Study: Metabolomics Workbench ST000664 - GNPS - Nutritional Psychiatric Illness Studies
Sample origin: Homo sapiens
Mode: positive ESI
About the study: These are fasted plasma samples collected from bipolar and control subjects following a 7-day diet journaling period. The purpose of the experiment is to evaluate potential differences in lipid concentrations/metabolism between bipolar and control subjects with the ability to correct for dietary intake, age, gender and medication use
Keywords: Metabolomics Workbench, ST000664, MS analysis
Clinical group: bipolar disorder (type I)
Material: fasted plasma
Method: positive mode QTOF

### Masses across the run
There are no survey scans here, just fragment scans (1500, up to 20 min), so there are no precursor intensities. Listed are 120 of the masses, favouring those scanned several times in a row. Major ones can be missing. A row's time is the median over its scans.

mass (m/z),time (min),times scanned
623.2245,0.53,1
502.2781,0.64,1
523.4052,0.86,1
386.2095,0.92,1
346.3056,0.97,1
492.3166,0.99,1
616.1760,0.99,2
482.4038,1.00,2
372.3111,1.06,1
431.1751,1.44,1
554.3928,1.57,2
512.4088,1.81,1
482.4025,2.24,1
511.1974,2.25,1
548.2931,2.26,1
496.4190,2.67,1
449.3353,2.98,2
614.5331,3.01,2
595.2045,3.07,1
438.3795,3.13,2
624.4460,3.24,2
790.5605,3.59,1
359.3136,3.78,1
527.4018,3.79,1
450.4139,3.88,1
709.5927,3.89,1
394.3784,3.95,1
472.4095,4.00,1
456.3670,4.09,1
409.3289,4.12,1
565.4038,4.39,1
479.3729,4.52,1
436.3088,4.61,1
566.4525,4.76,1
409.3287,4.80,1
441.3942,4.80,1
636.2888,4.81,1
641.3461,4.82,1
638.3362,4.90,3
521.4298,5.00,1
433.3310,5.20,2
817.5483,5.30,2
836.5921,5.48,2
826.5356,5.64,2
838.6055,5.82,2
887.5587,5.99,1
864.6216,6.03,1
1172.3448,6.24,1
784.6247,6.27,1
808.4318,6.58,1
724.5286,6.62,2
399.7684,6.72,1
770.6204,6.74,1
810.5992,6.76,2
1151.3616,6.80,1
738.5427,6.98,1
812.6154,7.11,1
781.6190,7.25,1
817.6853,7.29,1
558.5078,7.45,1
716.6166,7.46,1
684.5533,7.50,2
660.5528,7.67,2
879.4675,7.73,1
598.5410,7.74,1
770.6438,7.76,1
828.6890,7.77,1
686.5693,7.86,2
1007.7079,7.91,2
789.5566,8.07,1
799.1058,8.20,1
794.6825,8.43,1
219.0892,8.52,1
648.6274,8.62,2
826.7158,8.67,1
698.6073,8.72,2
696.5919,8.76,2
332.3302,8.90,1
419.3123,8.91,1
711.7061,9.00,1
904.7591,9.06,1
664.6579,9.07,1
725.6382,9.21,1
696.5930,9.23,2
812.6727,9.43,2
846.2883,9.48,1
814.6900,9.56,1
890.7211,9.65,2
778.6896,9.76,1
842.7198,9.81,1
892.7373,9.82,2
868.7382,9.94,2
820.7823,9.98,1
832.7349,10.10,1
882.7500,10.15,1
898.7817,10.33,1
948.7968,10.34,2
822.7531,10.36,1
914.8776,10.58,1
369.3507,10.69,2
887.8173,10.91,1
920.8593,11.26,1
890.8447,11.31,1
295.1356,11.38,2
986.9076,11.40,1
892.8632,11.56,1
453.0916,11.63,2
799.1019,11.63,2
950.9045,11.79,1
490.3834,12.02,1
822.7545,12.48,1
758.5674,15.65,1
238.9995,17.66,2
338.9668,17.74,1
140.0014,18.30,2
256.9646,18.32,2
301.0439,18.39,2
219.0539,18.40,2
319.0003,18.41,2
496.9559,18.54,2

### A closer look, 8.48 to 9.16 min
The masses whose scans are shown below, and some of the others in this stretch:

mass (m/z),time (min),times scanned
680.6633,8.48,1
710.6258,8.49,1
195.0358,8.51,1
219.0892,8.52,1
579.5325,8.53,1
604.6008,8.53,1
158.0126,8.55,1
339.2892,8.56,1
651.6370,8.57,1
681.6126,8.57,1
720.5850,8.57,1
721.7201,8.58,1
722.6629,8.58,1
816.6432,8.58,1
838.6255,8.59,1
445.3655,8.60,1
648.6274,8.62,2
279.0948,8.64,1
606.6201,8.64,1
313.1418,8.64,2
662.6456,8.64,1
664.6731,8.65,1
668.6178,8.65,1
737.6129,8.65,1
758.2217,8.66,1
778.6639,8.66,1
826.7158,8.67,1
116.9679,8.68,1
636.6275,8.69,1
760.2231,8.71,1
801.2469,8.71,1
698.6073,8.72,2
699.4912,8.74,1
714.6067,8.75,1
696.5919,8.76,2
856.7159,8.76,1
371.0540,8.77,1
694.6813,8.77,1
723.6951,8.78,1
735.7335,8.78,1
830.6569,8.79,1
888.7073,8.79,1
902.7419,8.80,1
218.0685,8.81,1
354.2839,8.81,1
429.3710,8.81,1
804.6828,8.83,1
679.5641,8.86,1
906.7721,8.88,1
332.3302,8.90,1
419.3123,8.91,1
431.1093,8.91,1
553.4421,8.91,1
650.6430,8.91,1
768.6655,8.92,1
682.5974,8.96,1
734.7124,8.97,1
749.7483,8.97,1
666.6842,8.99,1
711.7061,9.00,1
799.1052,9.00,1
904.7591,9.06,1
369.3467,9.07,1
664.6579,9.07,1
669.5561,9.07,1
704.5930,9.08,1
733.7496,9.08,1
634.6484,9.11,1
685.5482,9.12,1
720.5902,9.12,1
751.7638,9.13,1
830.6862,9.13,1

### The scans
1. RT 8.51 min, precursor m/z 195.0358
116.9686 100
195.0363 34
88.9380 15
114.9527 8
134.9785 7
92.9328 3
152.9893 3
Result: Reads as inorganic or metal-containing ion.

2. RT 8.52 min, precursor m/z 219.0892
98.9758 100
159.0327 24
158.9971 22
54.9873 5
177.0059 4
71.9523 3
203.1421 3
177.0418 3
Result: Reads as metal adduct ion.

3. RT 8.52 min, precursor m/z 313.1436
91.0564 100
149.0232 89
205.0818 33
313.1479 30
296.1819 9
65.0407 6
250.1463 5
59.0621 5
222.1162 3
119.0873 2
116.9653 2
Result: Ion formula probably C19H21O4+. This scan alone may not settle the call.

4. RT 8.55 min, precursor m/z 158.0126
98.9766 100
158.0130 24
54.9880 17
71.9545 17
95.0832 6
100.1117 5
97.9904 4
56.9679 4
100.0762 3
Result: Reads as inorganic or metal-containing ion.

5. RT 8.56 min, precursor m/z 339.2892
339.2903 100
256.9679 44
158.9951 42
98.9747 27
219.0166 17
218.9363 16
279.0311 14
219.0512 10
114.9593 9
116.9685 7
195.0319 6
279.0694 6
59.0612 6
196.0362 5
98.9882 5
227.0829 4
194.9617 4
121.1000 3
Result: By mass alone: 59.0612 C2H7N2+.

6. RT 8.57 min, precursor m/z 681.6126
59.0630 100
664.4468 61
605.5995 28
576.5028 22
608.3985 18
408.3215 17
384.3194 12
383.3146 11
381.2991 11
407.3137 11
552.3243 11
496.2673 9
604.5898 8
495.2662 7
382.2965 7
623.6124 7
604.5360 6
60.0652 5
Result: Ion formula probably C41H81N2O5+. This ion alone may not settle the call.

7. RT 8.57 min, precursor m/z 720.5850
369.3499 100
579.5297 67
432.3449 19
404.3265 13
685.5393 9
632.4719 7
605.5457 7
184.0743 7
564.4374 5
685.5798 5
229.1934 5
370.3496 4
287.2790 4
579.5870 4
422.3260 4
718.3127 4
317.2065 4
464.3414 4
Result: Ion formula probably C45H79NNaO4+. This ion alone may not settle the call.
Peak formulas, by exact mass: 370.3496 C26H44N+ | 432.3449 C25H47NNaO3+ | 564.4374 C35H59NNaO3+ | 579.5297 C35H72NaO4+ | 605.5457 C37H74NaO4+

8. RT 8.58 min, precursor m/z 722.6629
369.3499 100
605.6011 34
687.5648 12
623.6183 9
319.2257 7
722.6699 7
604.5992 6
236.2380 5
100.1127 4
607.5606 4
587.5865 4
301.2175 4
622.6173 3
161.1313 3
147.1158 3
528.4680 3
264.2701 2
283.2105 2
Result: Ion formula probably C45H88NO5+.
Peak formulas, by exact mass: 236.2380 C16H30N+ | 319.2257 C20H31O3+ | 369.3499 C27H45+ | 605.6011 C44H77+ | 722.6699 C45H88NO5+ precursor

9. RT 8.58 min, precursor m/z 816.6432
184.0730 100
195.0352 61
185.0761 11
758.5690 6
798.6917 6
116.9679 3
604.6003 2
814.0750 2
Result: [M+H]+ of PC 38:1, C46H90NO8P (rule-based lipid annotation). Only the total of carbons and double bonds is known.
Peak formulas, by exact mass: 184.0730 C5H15NO4P+ | 758.5690 C42H81NO8P+ (C4H10 lost)

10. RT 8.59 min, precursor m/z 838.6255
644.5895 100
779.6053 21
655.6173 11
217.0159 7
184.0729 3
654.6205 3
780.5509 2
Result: Appears at about the same time as scan 9, and together they fit one molecule, C46H90NO8P, as [M+H]+ there and [M+Na]+ here. Likely the lipid PC 38:1 (C46H90NO8P, [M+Na]+). This ion alone may not settle the call.
Peak formulas, by exact mass: 655.6173 C41H84O3P+

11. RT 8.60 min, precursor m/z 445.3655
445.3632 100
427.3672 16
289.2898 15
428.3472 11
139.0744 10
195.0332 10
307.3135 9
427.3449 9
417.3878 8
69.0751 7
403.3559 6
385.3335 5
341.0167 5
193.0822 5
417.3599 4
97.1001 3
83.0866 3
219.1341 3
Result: Mass differences fit C2H2O to 403.3559. By mass alone: 83.0866 C6H11+.

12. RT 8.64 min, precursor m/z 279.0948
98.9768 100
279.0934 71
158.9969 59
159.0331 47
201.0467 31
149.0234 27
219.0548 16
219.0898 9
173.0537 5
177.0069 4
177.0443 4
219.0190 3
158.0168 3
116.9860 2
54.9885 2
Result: Composition C18H16OP+; not identified further. Some main peaks are unassigned, so the spectrum may be mixed.

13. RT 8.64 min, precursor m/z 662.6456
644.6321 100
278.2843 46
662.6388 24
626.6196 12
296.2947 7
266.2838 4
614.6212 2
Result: Tentatively the lipid Cer 43:2;O2 (C43H83NO3, [M+H]+).
Peak formulas, by exact mass: 278.2843 C19H36N+ | 296.2947 C19H38NO+ | 644.6321 C43H82NO2+ (H2O lost) | 662.6388 C43H84NO3+ precursor

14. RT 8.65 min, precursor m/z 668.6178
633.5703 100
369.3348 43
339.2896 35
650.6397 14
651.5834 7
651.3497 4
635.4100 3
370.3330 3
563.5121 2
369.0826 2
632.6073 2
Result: Composition C41H82NO5+; not identified further.

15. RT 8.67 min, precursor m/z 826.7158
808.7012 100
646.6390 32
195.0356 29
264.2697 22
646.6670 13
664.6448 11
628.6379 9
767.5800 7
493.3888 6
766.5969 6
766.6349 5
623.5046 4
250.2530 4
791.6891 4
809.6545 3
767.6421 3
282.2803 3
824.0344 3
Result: Likely formula C49H95NO8 ([M+H]+, ion C49H96NO8+). This scan alone may not settle the call.
Peak formulas, by exact mass: 264.2697 C18H34N+ | 628.6379 C43H82NO+ | 646.6390 C47H82+• | 808.7012 C49H94NO7+ (H2O lost)

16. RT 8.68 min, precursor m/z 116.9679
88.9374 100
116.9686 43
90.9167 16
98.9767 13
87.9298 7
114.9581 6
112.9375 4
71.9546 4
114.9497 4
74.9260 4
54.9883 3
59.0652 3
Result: Reads as inorganic or metal-containing ion.

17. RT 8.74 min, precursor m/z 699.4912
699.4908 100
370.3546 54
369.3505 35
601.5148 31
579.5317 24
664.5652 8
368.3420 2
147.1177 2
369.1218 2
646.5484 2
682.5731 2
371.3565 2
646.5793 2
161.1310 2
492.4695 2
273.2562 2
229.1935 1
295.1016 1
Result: Ion formula probably C37H73NaO8P+. Class: Glycerophospholipids.
Peak formulas, by exact mass: 147.1177 C11H15+ | 579.5317 C35H72NaO4+ | 601.5148 C37H70NaO4+ (H3PO4 lost) | 699.4908 C37H73NaO8P+ precursor

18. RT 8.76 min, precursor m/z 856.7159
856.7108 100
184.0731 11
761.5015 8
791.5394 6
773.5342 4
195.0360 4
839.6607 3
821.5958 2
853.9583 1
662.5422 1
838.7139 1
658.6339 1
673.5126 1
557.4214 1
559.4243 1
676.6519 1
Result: ether phosphatidylcholine; PC O-42:2; C50H98NO7P; [M+H]+. Sum composition; the individual chains are not resolved.
Peak formulas, by exact mass: 184.0731 C5H15NO4P+ | 856.7108 C50H99NO7P+ precursor

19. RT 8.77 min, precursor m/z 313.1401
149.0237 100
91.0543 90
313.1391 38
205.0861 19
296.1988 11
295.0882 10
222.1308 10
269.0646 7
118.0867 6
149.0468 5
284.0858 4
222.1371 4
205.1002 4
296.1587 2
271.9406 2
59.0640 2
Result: By mass alone: 118.0867 C5H12NO2+, 91.0543 C7H7+. Often a marker: 91.0543 (benzyl or tropylium); isomers are possible. Tentative formulas, best first: C17H22NaO4+, score 0.12.

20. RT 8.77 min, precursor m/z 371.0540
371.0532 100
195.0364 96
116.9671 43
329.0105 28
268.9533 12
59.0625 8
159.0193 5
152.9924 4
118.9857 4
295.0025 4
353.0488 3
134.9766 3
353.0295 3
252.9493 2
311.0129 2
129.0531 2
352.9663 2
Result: Reads as metal adduct ion.

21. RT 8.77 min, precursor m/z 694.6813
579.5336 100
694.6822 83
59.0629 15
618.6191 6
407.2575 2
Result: Reads as inorganic or metal-containing ion.

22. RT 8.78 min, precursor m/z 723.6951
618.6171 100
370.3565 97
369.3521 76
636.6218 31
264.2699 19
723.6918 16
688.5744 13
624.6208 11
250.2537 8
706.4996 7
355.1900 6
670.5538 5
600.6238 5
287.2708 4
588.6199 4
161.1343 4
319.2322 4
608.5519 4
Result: Ion formula probably C50H91O2+.

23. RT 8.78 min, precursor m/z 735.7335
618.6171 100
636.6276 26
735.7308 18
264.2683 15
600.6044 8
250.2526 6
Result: Tentatively the lipid Cer 47:2;O2 (C47H91NO3, [M+NH4]+).
Peak formulas, by exact mass: 250.2526 C17H32N+ | 264.2683 C18H34N+ | 618.6171 C41H80NO2+ | 636.6276 C41H82NO3+ (C6H13N lost) | 735.7308 C47H95N2O3+ precursor

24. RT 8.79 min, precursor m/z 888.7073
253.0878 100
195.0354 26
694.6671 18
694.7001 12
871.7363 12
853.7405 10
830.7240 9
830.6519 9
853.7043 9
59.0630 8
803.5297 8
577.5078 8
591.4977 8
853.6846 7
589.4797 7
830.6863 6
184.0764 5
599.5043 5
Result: Ion formula probably C57H94NO6+.
Peak formulas, by exact mass: 184.0764 C12H10NO+ | 253.0878 C16H13O3+ | 589.4797 C37H65O5+ | 591.4977 C37H67O5+ | 599.5043 C39H67O4+ | 694.6671 C48H86O2+• | 694.7001 C49H90O+•

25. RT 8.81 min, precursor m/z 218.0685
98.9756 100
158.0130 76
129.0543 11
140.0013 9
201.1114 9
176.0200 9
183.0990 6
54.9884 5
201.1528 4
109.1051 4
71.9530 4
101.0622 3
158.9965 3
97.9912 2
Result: Reads as calcium adduct ion (CaC7H16NO4+).

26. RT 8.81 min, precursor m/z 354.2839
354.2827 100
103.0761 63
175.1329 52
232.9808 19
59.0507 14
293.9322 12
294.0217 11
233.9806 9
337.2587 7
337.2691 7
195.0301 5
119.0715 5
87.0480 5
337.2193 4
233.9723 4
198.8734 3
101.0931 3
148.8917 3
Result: Mass differences fit NH3 to 337.2587. By mass alone: 103.0761 C5H11O2+.

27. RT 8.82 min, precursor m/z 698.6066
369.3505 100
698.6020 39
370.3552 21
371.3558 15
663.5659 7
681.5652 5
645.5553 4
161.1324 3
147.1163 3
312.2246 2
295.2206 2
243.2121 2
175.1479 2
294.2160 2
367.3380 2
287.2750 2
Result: Likely formula C45H76O4 ([M+NH4]+, ion C45H80NO4+). Class: Steroids and steroid derivatives.
Peak formulas, by exact mass: 369.3505 C27H45+ | 698.6020 C45H80NO4+ precursor

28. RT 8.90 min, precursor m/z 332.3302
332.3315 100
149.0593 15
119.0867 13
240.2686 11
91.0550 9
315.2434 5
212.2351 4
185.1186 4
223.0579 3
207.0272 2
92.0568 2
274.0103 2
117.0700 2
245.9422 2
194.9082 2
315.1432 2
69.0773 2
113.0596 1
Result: Ion formula probably C23H42N+.

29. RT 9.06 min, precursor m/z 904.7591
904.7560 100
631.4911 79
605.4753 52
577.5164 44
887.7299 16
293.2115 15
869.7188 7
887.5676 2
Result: Tentative: TG 52:4;O2 (C55H98O8, [M+NH4]+). (triacylglycerol).
Peak formulas, by exact mass: 293.2115 C18H29O3+ | 577.5164 C37H69O4+ | 605.4753 C37H65O6+ | 631.4911 C39H67O6+ | 887.7299 C55H99O8+ (NH3 lost) | 904.7560 C55H102NO8+ precursor

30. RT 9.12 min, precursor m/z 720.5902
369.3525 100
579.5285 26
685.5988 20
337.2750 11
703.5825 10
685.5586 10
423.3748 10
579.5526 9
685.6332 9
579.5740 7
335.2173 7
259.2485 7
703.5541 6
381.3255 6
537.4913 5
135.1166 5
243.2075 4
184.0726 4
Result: Ion formula probably C47H78NO4+.
Peak formulas, by exact mass: 135.1166 C10H15+ | 337.2750 C21H37O3+ | 369.3525 C27H45+ | 579.5526 C41H71O+ | 685.5586 C47H73O3+ (H2O + NH3 lost)

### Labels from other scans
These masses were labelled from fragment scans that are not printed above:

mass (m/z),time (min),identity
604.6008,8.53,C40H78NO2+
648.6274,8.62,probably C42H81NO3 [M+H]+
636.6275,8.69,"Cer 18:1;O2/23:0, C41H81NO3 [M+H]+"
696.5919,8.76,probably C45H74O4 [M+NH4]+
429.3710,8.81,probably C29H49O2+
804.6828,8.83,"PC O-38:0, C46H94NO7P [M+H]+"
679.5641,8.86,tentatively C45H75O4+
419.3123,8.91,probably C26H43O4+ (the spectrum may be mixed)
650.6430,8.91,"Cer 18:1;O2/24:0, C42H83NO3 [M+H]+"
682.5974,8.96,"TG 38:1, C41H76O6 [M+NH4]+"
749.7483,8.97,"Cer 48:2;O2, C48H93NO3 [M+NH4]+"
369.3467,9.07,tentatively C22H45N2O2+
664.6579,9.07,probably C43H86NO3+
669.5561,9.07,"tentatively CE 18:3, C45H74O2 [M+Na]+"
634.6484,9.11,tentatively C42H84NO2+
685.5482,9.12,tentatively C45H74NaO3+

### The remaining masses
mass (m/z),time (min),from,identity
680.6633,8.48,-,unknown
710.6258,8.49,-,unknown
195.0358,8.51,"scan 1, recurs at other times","probably an inorganic or metal-containing ion (perhaps background, or a peak's tail)"
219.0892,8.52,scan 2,probably a metal adduct ion
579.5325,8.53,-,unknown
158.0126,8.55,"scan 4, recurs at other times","probably an inorganic or metal-containing ion (perhaps background, or a peak's tail)"
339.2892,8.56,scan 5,unknown
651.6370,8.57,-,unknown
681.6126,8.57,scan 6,tentatively C41H81N2O5+
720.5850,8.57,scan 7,tentatively C45H79NNaO4+
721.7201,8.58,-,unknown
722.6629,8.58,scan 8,tentatively C45H88NO5+
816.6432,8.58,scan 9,"PC 38:1, C46H90NO8P [M+H]+"
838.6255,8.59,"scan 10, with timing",probably [M+Na]+ of the molecule that gives 816.6432 (PC 38:1)
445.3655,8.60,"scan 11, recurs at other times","unknown (perhaps background, or a peak's tail)"
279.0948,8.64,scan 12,probably C18H16OP+ (the spectrum may be mixed)
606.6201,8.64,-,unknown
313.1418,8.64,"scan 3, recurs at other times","tentatively C19H21O4+ (perhaps background, or a peak's tail)"
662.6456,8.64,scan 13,"tentatively Cer 43:2;O2, C43H83NO3 [M+H]+"
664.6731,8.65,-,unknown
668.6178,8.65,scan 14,probably C41H82NO5+
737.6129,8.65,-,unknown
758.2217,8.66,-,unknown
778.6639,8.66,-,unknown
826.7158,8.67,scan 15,probably C49H95NO8 [M+H]+
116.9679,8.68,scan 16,probably an inorganic or metal-containing ion
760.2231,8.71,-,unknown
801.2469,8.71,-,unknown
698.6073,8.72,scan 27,probably C45H76O4 [M+NH4]+
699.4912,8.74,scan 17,tentatively C37H73NaO8P+
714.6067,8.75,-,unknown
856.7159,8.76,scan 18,"PC O-42:2, C50H98NO7P [M+H]+"
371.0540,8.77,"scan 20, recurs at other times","probably a metal adduct ion (perhaps background, or a peak's tail)"
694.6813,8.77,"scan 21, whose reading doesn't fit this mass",unknown
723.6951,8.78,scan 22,tentatively C50H91O2+
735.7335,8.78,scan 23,"tentatively Cer 47:2;O2, C47H91NO3 [M+NH4]+"
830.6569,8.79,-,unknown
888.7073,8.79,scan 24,tentatively C57H94NO6+
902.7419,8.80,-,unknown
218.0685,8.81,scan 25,probably a calcium adduct ion
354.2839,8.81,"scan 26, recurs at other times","unknown (perhaps background, or a peak's tail)"
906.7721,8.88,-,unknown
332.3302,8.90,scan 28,tentatively C23H42N+
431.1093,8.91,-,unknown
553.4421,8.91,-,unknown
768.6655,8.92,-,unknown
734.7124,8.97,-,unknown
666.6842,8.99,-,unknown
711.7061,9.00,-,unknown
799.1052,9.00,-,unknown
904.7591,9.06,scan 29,"tentatively TG 52:4;O2 or an isomer, C55H98O8 [M+NH4]+"
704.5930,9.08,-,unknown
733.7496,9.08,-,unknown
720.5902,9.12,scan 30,tentatively C47H78NO4+
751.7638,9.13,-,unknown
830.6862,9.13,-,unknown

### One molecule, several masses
- At 8.58 min, 2 masses probably come from one molecule, PC 38:1 (C46H90NO8P): 816.6432 [M+H]+ and 838.6255 [M+Na]+.